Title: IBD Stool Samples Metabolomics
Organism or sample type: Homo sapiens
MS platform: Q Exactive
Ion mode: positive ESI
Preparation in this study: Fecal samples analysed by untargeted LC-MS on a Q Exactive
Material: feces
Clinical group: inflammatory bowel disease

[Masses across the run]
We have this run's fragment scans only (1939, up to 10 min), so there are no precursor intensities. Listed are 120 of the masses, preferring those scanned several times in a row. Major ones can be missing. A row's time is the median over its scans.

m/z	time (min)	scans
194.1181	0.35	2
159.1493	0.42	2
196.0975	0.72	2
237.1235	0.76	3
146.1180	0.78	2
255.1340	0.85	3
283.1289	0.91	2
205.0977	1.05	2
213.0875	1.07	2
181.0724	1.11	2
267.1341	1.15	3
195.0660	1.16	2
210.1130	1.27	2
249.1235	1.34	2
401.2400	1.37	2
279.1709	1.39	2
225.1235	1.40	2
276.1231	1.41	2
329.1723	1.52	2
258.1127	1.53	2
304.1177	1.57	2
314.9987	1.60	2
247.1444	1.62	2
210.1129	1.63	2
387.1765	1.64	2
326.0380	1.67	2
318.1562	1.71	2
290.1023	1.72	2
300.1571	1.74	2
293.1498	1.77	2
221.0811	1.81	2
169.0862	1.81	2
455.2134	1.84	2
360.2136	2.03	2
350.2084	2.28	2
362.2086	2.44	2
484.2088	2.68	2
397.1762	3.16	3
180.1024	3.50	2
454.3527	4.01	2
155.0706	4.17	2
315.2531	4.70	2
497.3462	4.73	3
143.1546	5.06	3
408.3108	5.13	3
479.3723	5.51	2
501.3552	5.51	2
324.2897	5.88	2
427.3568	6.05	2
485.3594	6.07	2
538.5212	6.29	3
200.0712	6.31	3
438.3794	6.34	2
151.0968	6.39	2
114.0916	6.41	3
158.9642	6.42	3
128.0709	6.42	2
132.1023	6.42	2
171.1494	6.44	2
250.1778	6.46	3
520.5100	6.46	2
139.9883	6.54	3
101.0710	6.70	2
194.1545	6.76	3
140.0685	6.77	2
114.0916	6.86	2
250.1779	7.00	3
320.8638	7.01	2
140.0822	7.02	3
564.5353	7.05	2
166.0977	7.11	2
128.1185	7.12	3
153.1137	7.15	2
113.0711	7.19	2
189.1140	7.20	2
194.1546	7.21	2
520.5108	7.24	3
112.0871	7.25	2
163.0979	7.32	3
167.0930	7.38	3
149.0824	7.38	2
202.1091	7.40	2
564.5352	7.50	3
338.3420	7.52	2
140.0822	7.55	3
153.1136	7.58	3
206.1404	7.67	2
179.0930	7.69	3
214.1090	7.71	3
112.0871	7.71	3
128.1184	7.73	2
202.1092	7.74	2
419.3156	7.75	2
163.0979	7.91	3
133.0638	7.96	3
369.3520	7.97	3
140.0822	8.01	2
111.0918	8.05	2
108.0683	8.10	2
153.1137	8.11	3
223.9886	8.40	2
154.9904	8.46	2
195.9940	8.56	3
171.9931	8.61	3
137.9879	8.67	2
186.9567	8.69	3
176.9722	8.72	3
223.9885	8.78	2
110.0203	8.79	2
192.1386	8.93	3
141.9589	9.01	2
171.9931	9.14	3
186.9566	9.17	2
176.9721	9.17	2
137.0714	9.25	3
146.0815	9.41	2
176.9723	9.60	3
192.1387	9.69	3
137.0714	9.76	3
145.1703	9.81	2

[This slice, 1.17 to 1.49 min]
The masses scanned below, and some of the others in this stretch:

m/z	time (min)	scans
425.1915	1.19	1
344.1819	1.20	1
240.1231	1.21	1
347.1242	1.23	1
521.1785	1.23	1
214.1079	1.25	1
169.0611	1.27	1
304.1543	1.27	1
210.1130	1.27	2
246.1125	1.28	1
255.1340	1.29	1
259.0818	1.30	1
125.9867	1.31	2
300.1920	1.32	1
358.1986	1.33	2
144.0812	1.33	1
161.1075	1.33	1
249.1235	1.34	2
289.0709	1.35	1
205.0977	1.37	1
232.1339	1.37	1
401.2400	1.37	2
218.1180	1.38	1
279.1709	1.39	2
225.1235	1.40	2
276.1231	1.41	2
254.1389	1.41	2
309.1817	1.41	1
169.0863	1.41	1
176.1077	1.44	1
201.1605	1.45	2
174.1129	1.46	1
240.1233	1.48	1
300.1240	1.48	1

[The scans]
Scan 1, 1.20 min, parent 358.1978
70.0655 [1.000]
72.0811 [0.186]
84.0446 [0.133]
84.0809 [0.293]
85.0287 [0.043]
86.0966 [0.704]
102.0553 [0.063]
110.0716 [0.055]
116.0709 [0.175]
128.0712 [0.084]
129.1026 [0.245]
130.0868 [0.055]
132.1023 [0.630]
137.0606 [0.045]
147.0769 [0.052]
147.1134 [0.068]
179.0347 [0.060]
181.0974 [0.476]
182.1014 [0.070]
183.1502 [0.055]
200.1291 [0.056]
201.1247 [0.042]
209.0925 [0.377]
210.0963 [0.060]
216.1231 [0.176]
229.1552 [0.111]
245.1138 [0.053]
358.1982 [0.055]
Likely formula C16H27N3O6 ([M+H]+, ion C16H28N3O6+). Estimated probability 0.96.
Structure candidates for C16H27N3O6 [M+H]+, most likely first:
- Glu-Pro-Ile, CCC(C)C(NC(=O)C1CCCN1C(=O)C(N)CCC(=O)O)C(=O)O, p=0.15
- Glu-Pro-Leu, CC(C)CC(NC(=O)C1CCCN1C(=O)C(N)CCC(=O)O)C(=O)O, p=0.08
- Glu-Ile-Pro, CCC(C)C(NC(=O)C(N)CCC(=O)O)C(=O)N1CCCC1C(=O)O, p=0.06
- none of these, p=0.71
Peak formulas, by exact mass:
- 70.0655 C4H8N+
- 72.0811 C4H10N+
- 84.0446 C4H6NO+
- 84.0809 C5H10N+
- 85.0287 C4H5O2+
- 86.0966 C5H12N+
- 102.0553 C4H8NO2+
- 110.0716 C5H8N3+
- 116.0709 C5H10NO2+
- 128.0712 C6H10NO2+
- 129.1026 C6H13N2O+
- 130.0868 C6H12NO2+
- 132.1023 C6H14NO2+
- 137.0606 C8H9O2+
- 147.0769 C5H11N2O3+
- 147.1134 C6H15N2O2+
- 179.0347 C9H7O4+
- 181.0974 C9H13N2O2+
- 183.1502 C10H19N2O+
- 200.1291 C10H18NO3+
- 201.1247 C9H17N2O3+
- 209.0925 C10H13N2O3+
- 216.1231 C10H18NO4+
- 229.1552 C11H21N2O3+
- 245.1138 C10H17N2O5+
- 358.1982 C16H28N3O6+ (precursor)

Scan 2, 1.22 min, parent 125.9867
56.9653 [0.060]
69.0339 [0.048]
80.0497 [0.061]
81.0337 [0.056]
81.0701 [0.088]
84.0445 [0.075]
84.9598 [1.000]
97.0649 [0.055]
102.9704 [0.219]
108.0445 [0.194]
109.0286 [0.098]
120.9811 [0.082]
Reads as calcium adduct ion (CaC3H4NO2+). Estimated probability 0.65.

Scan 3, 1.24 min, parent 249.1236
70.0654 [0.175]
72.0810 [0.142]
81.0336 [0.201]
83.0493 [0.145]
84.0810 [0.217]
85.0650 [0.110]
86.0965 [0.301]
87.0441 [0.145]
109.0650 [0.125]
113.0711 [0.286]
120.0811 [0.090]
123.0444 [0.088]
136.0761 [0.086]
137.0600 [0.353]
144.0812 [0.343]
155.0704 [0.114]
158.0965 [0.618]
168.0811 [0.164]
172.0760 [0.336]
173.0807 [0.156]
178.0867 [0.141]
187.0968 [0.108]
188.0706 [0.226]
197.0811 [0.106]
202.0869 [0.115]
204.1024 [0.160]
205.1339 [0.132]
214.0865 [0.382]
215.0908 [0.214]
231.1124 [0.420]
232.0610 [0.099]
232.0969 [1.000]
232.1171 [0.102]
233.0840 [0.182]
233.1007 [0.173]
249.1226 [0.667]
Composition C13H17N2O3+; not identified further. Estimated probability 0.97.
Peak formulas, by exact mass:
- 70.0654 C4H8N+
- 72.0810 C4H10N+
- 81.0336 C5H5O+
- 83.0493 C5H7O+
- 84.0810 C5H10N+
- 85.0650 C5H9O+
- 86.0965 C5H12N+
- 87.0441 C4H7O2+
- 109.0650 C7H9O+
- 113.0711 C5H9N2O+
- 120.0811 C8H10N+
- 123.0444 C7H7O2+
- 136.0761 C8H10NO+
- 137.0600 C8H9O2+
- 144.0812 C10H10N+
- 155.0704 C8H11O3+
- 158.0965 C11H12N+
- 168.0811 C12H10N+
- 172.0760 C11H10NO+
- 178.0867 C10H12NO2+
- 188.0706 C11H10NO2+
- 202.0869 C12H12NO2+
- 204.1024 C12H14NO2+
- 205.1339 C12H17N2O+
- 214.0865 C13H12NO2+
- 231.1124 C13H15N2O2+
- 232.0969 C13H14NO3+
- 249.1226 C13H17N2O3+ (precursor)

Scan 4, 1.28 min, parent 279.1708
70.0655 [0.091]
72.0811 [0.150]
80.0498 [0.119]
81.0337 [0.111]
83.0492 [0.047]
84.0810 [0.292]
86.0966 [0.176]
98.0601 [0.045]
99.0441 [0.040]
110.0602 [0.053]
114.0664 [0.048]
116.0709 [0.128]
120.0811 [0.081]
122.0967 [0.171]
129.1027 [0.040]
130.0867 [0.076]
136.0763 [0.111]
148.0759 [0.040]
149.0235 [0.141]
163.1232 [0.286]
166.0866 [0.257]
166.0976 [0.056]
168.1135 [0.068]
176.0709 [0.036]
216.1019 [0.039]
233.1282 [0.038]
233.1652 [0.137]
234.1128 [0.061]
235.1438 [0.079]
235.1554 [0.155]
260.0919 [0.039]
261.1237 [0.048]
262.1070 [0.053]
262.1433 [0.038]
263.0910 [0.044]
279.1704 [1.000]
Likely formula C15H22N2O3 ([M+H]+, ion C15H23N2O3+). Estimated probability 0.78.
Peak formulas, by exact mass:
- 70.0655 C4H8N+
- 72.0811 C4H10N+
- 80.0498 C5H6N+
- 81.0337 C5H5O+
- 83.0492 C5H7O+
- 84.0810 C5H10N+
- 86.0966 C5H12N+
- 98.0601 C5H8NO+
- 99.0441 C5H7O2+
- 110.0602 C6H8NO+
- 116.0709 C5H10NO2+
- 120.0811 C8H10N+
- 122.0967 C8H12N+
- 129.1027 C6H13N2O+
- 130.0867 C6H12NO2+
- 136.0763 C8H10NO+
- 148.0759 C9H10NO+
- 149.0235 C8H5O3+
- 163.1232 C10H15N2+
- 166.0866 C9H12NO2+
- 176.0709 C10H10NO2+
- 216.1019 C13H14NO2+
- 233.1282 C13H17N2O2+
- 233.1652 C14H21N2O+
- 234.1128 C13H16NO3+
- 235.1438 C13H19N2O2+
- 262.1433 C15H20NO3+
- 279.1704 C15H23N2O3+ (precursor)

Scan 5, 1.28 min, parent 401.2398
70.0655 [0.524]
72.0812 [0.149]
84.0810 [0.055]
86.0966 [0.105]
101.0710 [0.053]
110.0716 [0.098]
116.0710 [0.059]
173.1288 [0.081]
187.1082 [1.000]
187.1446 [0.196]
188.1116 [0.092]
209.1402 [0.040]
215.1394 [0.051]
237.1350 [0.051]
Likely formula C18H32N4O6 ([M+H]+, ion C18H33N4O6+). Estimated probability 0.97.
Structure candidates for C18H32N4O6 [M+H]+, most likely first:
- CCC(C)C(NC(=O)C(N)C(C)O)C(=O)N1CCCC1C(=O)NC(C)C(=O)O (in silico), p=0.08
- CC(C)CC(NC(=O)C(N)C(C)O)C(=O)N1CCCC1C(=O)NC(C)C(=O)O (in silico), p=0.06
- none of these, p=0.86
Peak formulas, by exact mass:
- 70.0655 C4H8N+
- 72.0812 C4H10N+
- 84.0810 C5H10N+
- 86.0966 C5H12N+
- 101.0710 C4H9N2O+
- 110.0716 C5H8N3+
- 116.0710 C5H10NO2+
- 173.1288 C8H17N2O2+
- 187.1082 C8H15N2O3+
- 187.1446 C9H19N2O2+
- 209.1402 C10H17N4O+
- 215.1394 C10H19N2O3+
- 237.1350 C11H17N4O2+

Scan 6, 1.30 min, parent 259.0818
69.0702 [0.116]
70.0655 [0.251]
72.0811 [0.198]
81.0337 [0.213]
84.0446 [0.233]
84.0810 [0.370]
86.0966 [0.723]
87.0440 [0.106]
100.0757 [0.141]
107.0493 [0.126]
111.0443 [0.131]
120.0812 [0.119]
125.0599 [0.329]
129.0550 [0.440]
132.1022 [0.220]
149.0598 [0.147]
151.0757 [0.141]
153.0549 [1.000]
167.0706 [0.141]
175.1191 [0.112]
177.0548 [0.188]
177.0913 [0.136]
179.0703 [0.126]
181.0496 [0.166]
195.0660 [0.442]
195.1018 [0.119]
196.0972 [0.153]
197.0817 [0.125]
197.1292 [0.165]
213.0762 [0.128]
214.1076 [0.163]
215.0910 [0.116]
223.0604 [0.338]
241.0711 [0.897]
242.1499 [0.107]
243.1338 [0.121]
Mass differences fit H2O to 241.0711, 2 H2O to 223.0604, CH2O2 to 213.0762, CH2O2 + H2O to 195.0660. Small ions: 153.0549 C8H9O3+, 129.0550 C6H9O3+, 125.0599 C7H9O2+, 120.0812 C8H10N+, 111.0443 C6H7O2+, 107.0493 C7H7O+, 100.0757 C5H10NO+, 87.0440 C4H7O2+, 84.0810 C5H10N+, 84.0446 C4H6NO+, 81.0337 C5H5O+, 72.0811 C4H10N+, 70.0655 C4H8N+, 69.0702 C5H9+.

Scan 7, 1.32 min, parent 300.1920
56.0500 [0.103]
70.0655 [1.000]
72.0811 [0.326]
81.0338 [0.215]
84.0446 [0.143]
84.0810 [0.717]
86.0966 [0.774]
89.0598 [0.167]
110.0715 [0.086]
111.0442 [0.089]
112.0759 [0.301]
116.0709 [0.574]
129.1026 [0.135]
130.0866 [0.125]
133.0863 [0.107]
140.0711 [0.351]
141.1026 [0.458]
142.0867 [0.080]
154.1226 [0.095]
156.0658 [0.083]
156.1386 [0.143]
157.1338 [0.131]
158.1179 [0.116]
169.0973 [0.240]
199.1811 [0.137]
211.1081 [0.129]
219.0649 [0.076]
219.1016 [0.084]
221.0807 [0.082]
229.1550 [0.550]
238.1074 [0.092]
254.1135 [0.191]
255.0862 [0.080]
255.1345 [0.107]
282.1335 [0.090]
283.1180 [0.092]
Likely formula C14H25N3O4 ([M+H]+, ion C14H26N3O4+). Estimated probability 0.77.
Structure candidates for C14H25N3O4 [M+H]+, most likely first:
- Ala-Pro-Ile, CCC(C)C(NC(=O)C1CCCN1C(=O)C(C)N)C(=O)O, p=0.21
- Ala-Ile-Pro, CCC(C)C(NC(=O)C(C)N)C(=O)N1CCCC1C(=O)O, p=0.08
- Leu-Ala-Pro, CC(C)CC(N)C(=O)NC(C)C(=O)N1CCCC1C(=O)O, p=0.04
- Ile-Ala-Pro, CCC(C)C(N)C(=O)NC(C)C(=O)N1CCCC1C(=O)O, p=0.03
- none of these, p=0.64
Peak formulas, by exact mass:
- 56.0500 C3H6N+
- 70.0655 C4H8N+
- 72.0811 C4H10N+
- 81.0338 C5H5O+
- 84.0446 C4H6NO+
- 84.0810 C5H10N+
- 86.0966 C5H12N+
- 110.0715 C5H8N3+
- 111.0442 C6H7O2+
- 112.0759 C6H10NO+
- 116.0709 C5H10NO2+
- 129.1026 C6H13N2O+
- 130.0866 C6H12NO2+
- 140.0711 C7H10NO2+
- 141.1026 C7H13N2O+
- 142.0867 C7H12NO2+
- 154.1226 C9H16NO+
- 156.0658 C7H10NO3+
- 156.1386 C9H18NO+
- 157.1338 C8H17N2O+
- 158.1179 C8H16NO2+
- 169.0973 C8H13N2O2+
- 199.1811 C11H23N2O+
- 211.1081 C10H15N2O3+
- 229.1550 C11H21N2O3+
- 255.1345 C12H19N2O4+

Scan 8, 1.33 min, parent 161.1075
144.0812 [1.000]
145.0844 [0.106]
Likely formula C10H12N2 ([M+H]+, ion C10H13N2+). Estimated probability 0.97.
Structure candidates for C10H12N2 [M+H]+, most likely first:
- Tryptamine, NCCc1c[nH]c2ccccc12, p=0.19
- 1-(1H-indol-3-yl)ethanamine, CC(N)c1c[nH]c2ccccc12, p=0.03
- none of these, p=0.78
Peak formulas, by exact mass:
- 144.0812 C10H10N+

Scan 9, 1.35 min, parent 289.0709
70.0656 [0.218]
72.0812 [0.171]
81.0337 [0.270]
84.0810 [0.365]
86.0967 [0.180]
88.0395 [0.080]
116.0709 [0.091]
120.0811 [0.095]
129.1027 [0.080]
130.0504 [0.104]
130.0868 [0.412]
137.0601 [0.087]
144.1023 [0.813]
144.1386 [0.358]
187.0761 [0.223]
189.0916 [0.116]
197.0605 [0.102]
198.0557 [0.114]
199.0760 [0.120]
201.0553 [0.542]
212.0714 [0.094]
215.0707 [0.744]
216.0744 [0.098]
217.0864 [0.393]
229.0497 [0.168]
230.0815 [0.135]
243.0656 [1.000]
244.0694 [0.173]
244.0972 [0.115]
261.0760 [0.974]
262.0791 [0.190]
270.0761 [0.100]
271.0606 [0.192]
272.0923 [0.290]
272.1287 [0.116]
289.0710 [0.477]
Mass differences fit H2O to 271.0606, CO to 261.0760, CH2O2 to 243.0656, C2H2O3 to 215.0707. Small ions: 144.1023 C7H14NO2+, 130.0868 C6H12NO2+, 130.0504 C5H8NO3+, 129.1027 C6H13N2O+, 116.0709 C5H10NO2+, 88.0395 C3H6NO2+, 86.0967 C5H12N+, 84.0810 C5H10N+, 81.0337 C5H5O+, 72.0812 C4H10N+, 70.0656 C4H8N+.

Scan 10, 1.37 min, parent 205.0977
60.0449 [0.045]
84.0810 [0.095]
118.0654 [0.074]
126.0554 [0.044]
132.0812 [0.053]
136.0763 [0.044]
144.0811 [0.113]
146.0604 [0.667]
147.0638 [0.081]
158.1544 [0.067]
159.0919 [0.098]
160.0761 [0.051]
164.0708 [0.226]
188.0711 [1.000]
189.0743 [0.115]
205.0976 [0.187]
Level 3: C11H12N2O2 | [M+H]+ | Tryptophan or isomer | NC(Cc1c[nH]c2ccccc12)C(=O)O The isomer O=C(O)CNCc1c[nH]c2ccccc12 fits about as well.
Peak formulas, by exact mass:
- 118.0654 C8H8N+
- 132.0812 C9H10N+
- 144.0811 C10H10N+
- 146.0604 C9H8NO+
- 159.0919 C10H11N2+
- 160.0761 C10H10NO+
- 188.0711 C11H10NO2+
- 205.0976 C11H13N2O2+ (precursor)

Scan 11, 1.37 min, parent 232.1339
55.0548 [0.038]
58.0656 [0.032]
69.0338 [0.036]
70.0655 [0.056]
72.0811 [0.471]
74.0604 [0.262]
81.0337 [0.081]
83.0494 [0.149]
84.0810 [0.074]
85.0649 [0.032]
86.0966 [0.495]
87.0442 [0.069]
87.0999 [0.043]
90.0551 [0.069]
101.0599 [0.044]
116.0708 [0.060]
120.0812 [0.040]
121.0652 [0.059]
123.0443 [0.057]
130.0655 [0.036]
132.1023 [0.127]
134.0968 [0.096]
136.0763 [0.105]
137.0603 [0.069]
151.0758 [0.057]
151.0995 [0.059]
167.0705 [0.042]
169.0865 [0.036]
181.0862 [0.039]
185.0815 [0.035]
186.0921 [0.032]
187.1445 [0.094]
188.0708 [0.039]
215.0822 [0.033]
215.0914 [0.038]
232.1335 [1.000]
Likely formula C14H17NO2 ([M+H]+, ion C14H18NO2+). Estimated probability 0.72.
Peak formulas, by exact mass:
- 55.0548 C4H7+
- 58.0656 C3H8N+
- 69.0338 C4H5O+
- 70.0655 C4H8N+
- 72.0811 C4H10N+
- 74.0604 C3H8NO+
- 81.0337 C5H5O+
- 83.0494 C5H7O+
- 84.0810 C5H10N+
- 85.0649 C5H9O+
- 86.0966 C5H12N+
- 87.0442 C4H7O2+
- 90.0551 C3H8NO2+
- 101.0599 C5H9O2+
- 116.0708 C5H10NO2+
- 120.0812 C8H10N+
- 121.0652 C8H9O+
- 123.0443 C7H7O2+
- 130.0655 C9H8N+
- 132.1023 C6H14NO2+
- 134.0968 C9H12N+
- 136.0763 C8H10NO+
- 137.0603 C8H9O2+
- 151.0758 C9H11O2+
- 151.0995 C9H13NO+•
- 186.0921 C12H12NO+
- 188.0708 C11H10NO2+
- 232.1335 C14H18NO2+ (precursor)

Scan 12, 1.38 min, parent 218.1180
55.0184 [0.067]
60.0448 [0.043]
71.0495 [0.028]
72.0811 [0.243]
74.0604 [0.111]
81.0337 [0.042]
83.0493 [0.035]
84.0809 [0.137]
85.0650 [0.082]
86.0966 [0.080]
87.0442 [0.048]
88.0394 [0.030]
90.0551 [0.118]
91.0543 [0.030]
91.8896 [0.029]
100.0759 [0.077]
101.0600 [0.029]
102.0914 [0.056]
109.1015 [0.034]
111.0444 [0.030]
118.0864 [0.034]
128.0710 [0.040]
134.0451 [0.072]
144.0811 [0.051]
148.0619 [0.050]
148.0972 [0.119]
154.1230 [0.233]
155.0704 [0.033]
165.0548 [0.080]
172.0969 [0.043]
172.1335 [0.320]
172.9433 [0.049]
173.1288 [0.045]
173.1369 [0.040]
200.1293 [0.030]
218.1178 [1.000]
Tentative composition C13H16NO2+. Estimated probability 0.66.
Structure candidates for C13H17NO3 [M+H-H2O]+, most likely first:
- romifenone, O=C(CCN1CCOCC1)c1ccccc1O, p=0.18
- none of these, p=0.82
Peak formulas, by exact mass:
- 55.0184 C3H3O+
- 60.0448 C2H6NO+
- 71.0495 C4H7O+
- 72.0811 C4H10N+
- 74.0604 C3H8NO+
- 81.0337 C5H5O+
- 83.0493 C5H7O+
- 84.0809 C5H10N+
- 85.0650 C5H9O+
- 86.0966 C5H12N+
- 87.0442 C4H7O2+
- 88.0394 C3H6NO2+
- 90.0551 C3H8NO2+
- 91.0543 C7H7+
- 100.0759 C5H10NO+
- 101.0600 C5H9O2+
- 102.0914 C5H12NO+
- 109.1015 C8H13+
- 111.0444 C6H7O2+
- 118.0864 C5H12NO2+
- 128.0710 C6H10NO2+
- 144.0811 C10H10N+
- 218.1178 C13H16NO2+ (precursor)

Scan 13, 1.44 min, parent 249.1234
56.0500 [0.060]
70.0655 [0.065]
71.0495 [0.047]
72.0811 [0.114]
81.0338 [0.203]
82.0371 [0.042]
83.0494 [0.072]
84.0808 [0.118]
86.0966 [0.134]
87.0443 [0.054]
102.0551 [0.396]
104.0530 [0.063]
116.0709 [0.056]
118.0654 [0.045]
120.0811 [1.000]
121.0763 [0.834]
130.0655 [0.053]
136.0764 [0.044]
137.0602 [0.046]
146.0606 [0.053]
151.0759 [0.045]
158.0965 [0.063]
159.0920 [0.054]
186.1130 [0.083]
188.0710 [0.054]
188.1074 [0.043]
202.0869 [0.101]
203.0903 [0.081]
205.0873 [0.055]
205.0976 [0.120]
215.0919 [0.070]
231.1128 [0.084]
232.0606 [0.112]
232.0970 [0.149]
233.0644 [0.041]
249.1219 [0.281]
Likely formula C13H16N2O3 ([M+H]+, ion C13H17N2O3+). Estimated probability 0.81.
Peak formulas, by exact mass:
- 56.0500 C3H6N+
- 70.0655 C4H8N+
- 71.0495 C4H7O+
- 72.0811 C4H10N+
- 81.0338 C5H5O+
- 83.0494 C5H7O+
- 84.0808 C5H10N+
- 86.0966 C5H12N+
- 87.0443 C4H7O2+
- 102.0551 C4H8NO2+
- 116.0709 C5H10NO2+
- 118.0654 C8H8N+
- 120.0811 C8H10N+
- 121.0763 C7H9N2+
- 130.0655 C9H8N+
- 136.0764 C8H10NO+
- 137.0602 C8H9O2+
- 146.0606 C9H8NO+
- 151.0759 C9H11O2+
- 158.0965 C11H12N+
- 159.0920 C10H11N2+
- 188.0710 C11H10NO2+
- 188.1074 C12H14NO+
- 202.0869 C12H12NO2+
- 205.0873 C12H13O3+
- 205.0976 C11H13N2O2+
- 231.1128 C13H15N2O2+
- 232.0970 C13H14NO3+
- 249.1219 C13H17N2O3+ (precursor)

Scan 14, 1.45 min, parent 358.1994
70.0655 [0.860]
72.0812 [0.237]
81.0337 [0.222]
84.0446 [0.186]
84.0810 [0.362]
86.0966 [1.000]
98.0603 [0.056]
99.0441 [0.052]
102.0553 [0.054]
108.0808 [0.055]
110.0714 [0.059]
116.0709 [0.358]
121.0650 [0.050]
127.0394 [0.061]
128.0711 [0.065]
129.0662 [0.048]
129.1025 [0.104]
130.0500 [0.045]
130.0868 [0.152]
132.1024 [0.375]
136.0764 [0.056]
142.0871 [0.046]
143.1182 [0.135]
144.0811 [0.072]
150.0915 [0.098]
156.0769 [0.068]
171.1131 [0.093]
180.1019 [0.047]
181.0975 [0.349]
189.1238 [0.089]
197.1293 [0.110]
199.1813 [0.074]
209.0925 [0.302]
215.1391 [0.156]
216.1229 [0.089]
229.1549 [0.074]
Tentatively Ile-Glu-Pro, CCC(C)C(N)C(=O)NC(CCC(=O)O)C(=O)N1CCCC1C(=O)O or a related isomer (C16H27N3O6, [M+H]+). A better scan would help confirm this. Estimated probability 0.51.
Structure candidates for C16H27N3O6 [M+H]+, most likely first:
- Ile-Glu-Pro, CCC(C)C(N)C(=O)NC(CCC(=O)O)C(=O)N1CCCC1C(=O)O, p=0.21
- Leu-Glu-Pro, CC(C)CC(N)C(=O)NC(CCC(=O)O)C(=O)N1CCCC1C(=O)O, p=0.06
- none of these, p=0.73
Peak formulas, by exact mass:
- 70.0655 C4H8N+
- 72.0812 C4H10N+
- 81.0337 C5H5O+
- 84.0446 C4H6NO+
- 84.0810 C5H10N+
- 86.0966 C5H12N+
- 98.0603 C5H8NO+
- 99.0441 C5H7O2+
- 102.0553 C4H8NO2+
- 108.0808 C7H10N+
- 110.0714 C5H8N3+
- 116.0709 C5H10NO2+
- 121.0650 C8H9O+
- 127.0394 C6H7O3+
- 128.0711 C6H10NO2+
- 129.0662 C5H9N2O2+
- 129.1025 C6H13N2O+
- 130.0500 C5H8NO3+
- 130.0868 C6H12NO2+
- 132.1024 C6H14NO2+
- 136.0764 C8H10NO+
- 142.0871 C7H12NO2+
- 143.1182 C7H15N2O+
- 144.0811 C10H10N+
- 150.0915 C9H12NO+
- 156.0769 C6H10N3O2+
- 171.1131 C8H15N2O2+
- 180.1019 C10H14NO2+
- 181.0975 C9H13N2O2+
- 189.1238 C8H17N2O3+
- 197.1293 C10H17N2O2+
- 199.1813 C11H23N2O+
- 209.0925 C10H13N2O3+
- 215.1391 C10H19N2O3+
- 216.1229 C10H18NO4+
- 229.1549 C11H21N2O3+

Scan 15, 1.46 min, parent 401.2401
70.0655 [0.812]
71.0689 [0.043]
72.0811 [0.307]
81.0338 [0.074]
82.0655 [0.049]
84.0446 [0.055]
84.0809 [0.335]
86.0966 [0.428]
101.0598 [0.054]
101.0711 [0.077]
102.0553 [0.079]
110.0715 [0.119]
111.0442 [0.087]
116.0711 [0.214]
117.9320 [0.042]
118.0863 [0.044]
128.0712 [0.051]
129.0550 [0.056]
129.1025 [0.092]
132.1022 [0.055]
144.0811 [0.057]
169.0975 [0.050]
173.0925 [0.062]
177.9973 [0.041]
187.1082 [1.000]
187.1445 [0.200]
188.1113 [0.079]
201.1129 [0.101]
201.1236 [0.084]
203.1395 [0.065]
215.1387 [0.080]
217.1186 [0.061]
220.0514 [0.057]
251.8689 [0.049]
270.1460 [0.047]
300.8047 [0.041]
Likely formula C18H32N4O6 ([M+H]+, ion C18H33N4O6+). Estimated probability 0.94.
Peak formulas, by exact mass:
- 70.0655 C4H8N+
- 72.0811 C4H10N+
- 81.0338 C5H5O+
- 82.0655 C5H8N+
- 84.0446 C4H6NO+
- 84.0809 C5H10N+
- 86.0966 C5H12N+
- 101.0598 C5H9O2+
- 101.0711 C4H9N2O+
- 102.0553 C4H8NO2+
- 110.0715 C5H8N3+
- 111.0442 C6H7O2+
- 116.0711 C5H10NO2+
- 118.0863 C5H12NO2+
- 128.0712 C6H10NO2+
- 129.0550 C6H9O3+
- 129.1025 C6H13N2O+
- 132.1022 C6H14NO2+
- 144.0811 C10H10N+
- 169.0975 C8H13N2O2+
- 173.0925 C7H13N2O3+
- 187.1082 C8H15N2O3+
- 187.1445 C9H19N2O2+
- 201.1236 C9H17N2O3+
- 203.1395 C9H19N2O3+
- 215.1387 C10H19N2O3+
- 217.1186 C9H17N2O4+
- 270.1460 C12H20N3O4+

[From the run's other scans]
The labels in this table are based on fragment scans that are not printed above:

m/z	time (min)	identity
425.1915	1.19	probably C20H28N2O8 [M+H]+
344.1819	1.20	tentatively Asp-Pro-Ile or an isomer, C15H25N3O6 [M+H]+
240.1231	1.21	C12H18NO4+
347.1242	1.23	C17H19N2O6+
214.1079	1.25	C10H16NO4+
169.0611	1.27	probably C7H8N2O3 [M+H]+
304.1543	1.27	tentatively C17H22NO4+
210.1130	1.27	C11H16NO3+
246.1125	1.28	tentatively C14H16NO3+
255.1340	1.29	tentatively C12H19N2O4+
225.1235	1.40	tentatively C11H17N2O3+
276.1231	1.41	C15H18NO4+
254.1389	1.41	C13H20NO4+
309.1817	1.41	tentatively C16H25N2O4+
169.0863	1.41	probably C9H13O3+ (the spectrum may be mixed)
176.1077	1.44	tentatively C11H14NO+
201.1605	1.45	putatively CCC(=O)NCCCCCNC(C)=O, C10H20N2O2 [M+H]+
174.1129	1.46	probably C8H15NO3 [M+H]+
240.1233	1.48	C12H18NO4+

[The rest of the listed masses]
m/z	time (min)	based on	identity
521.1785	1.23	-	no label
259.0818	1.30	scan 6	no label
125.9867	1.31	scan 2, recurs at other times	probably a calcium adduct ion (perhaps background, or a peak's tail)
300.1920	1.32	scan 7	probably C14H25N3O4 [M+H]+
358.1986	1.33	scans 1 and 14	tentatively Ile-Glu-Pro or an isomer, C16H27N3O6 [M+H]+
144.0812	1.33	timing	probably [M+H-NH3]+ of the molecule that gives 161.1075 (C10H12N2)
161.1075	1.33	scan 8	probably C10H12N2 [M+H]+
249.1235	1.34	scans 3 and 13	probably C13H16N2O3 [M+H]+
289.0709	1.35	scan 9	no label
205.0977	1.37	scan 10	tentatively Tryptophan or an isomer, C11H12N2O2 [M+H]+
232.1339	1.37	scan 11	probably C14H17NO2 [M+H]+
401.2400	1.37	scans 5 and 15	probably C18H32N4O6 [M+H]+
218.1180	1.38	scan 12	tentatively C13H16NO2+
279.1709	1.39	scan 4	probably C15H22N2O3 [M+H]+
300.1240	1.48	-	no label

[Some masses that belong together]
- At 1.33 min, 2 masses probably come from one molecule, C10H12N2: 161.1075 [M+H]+ and 144.0812 [M+H-NH3]+.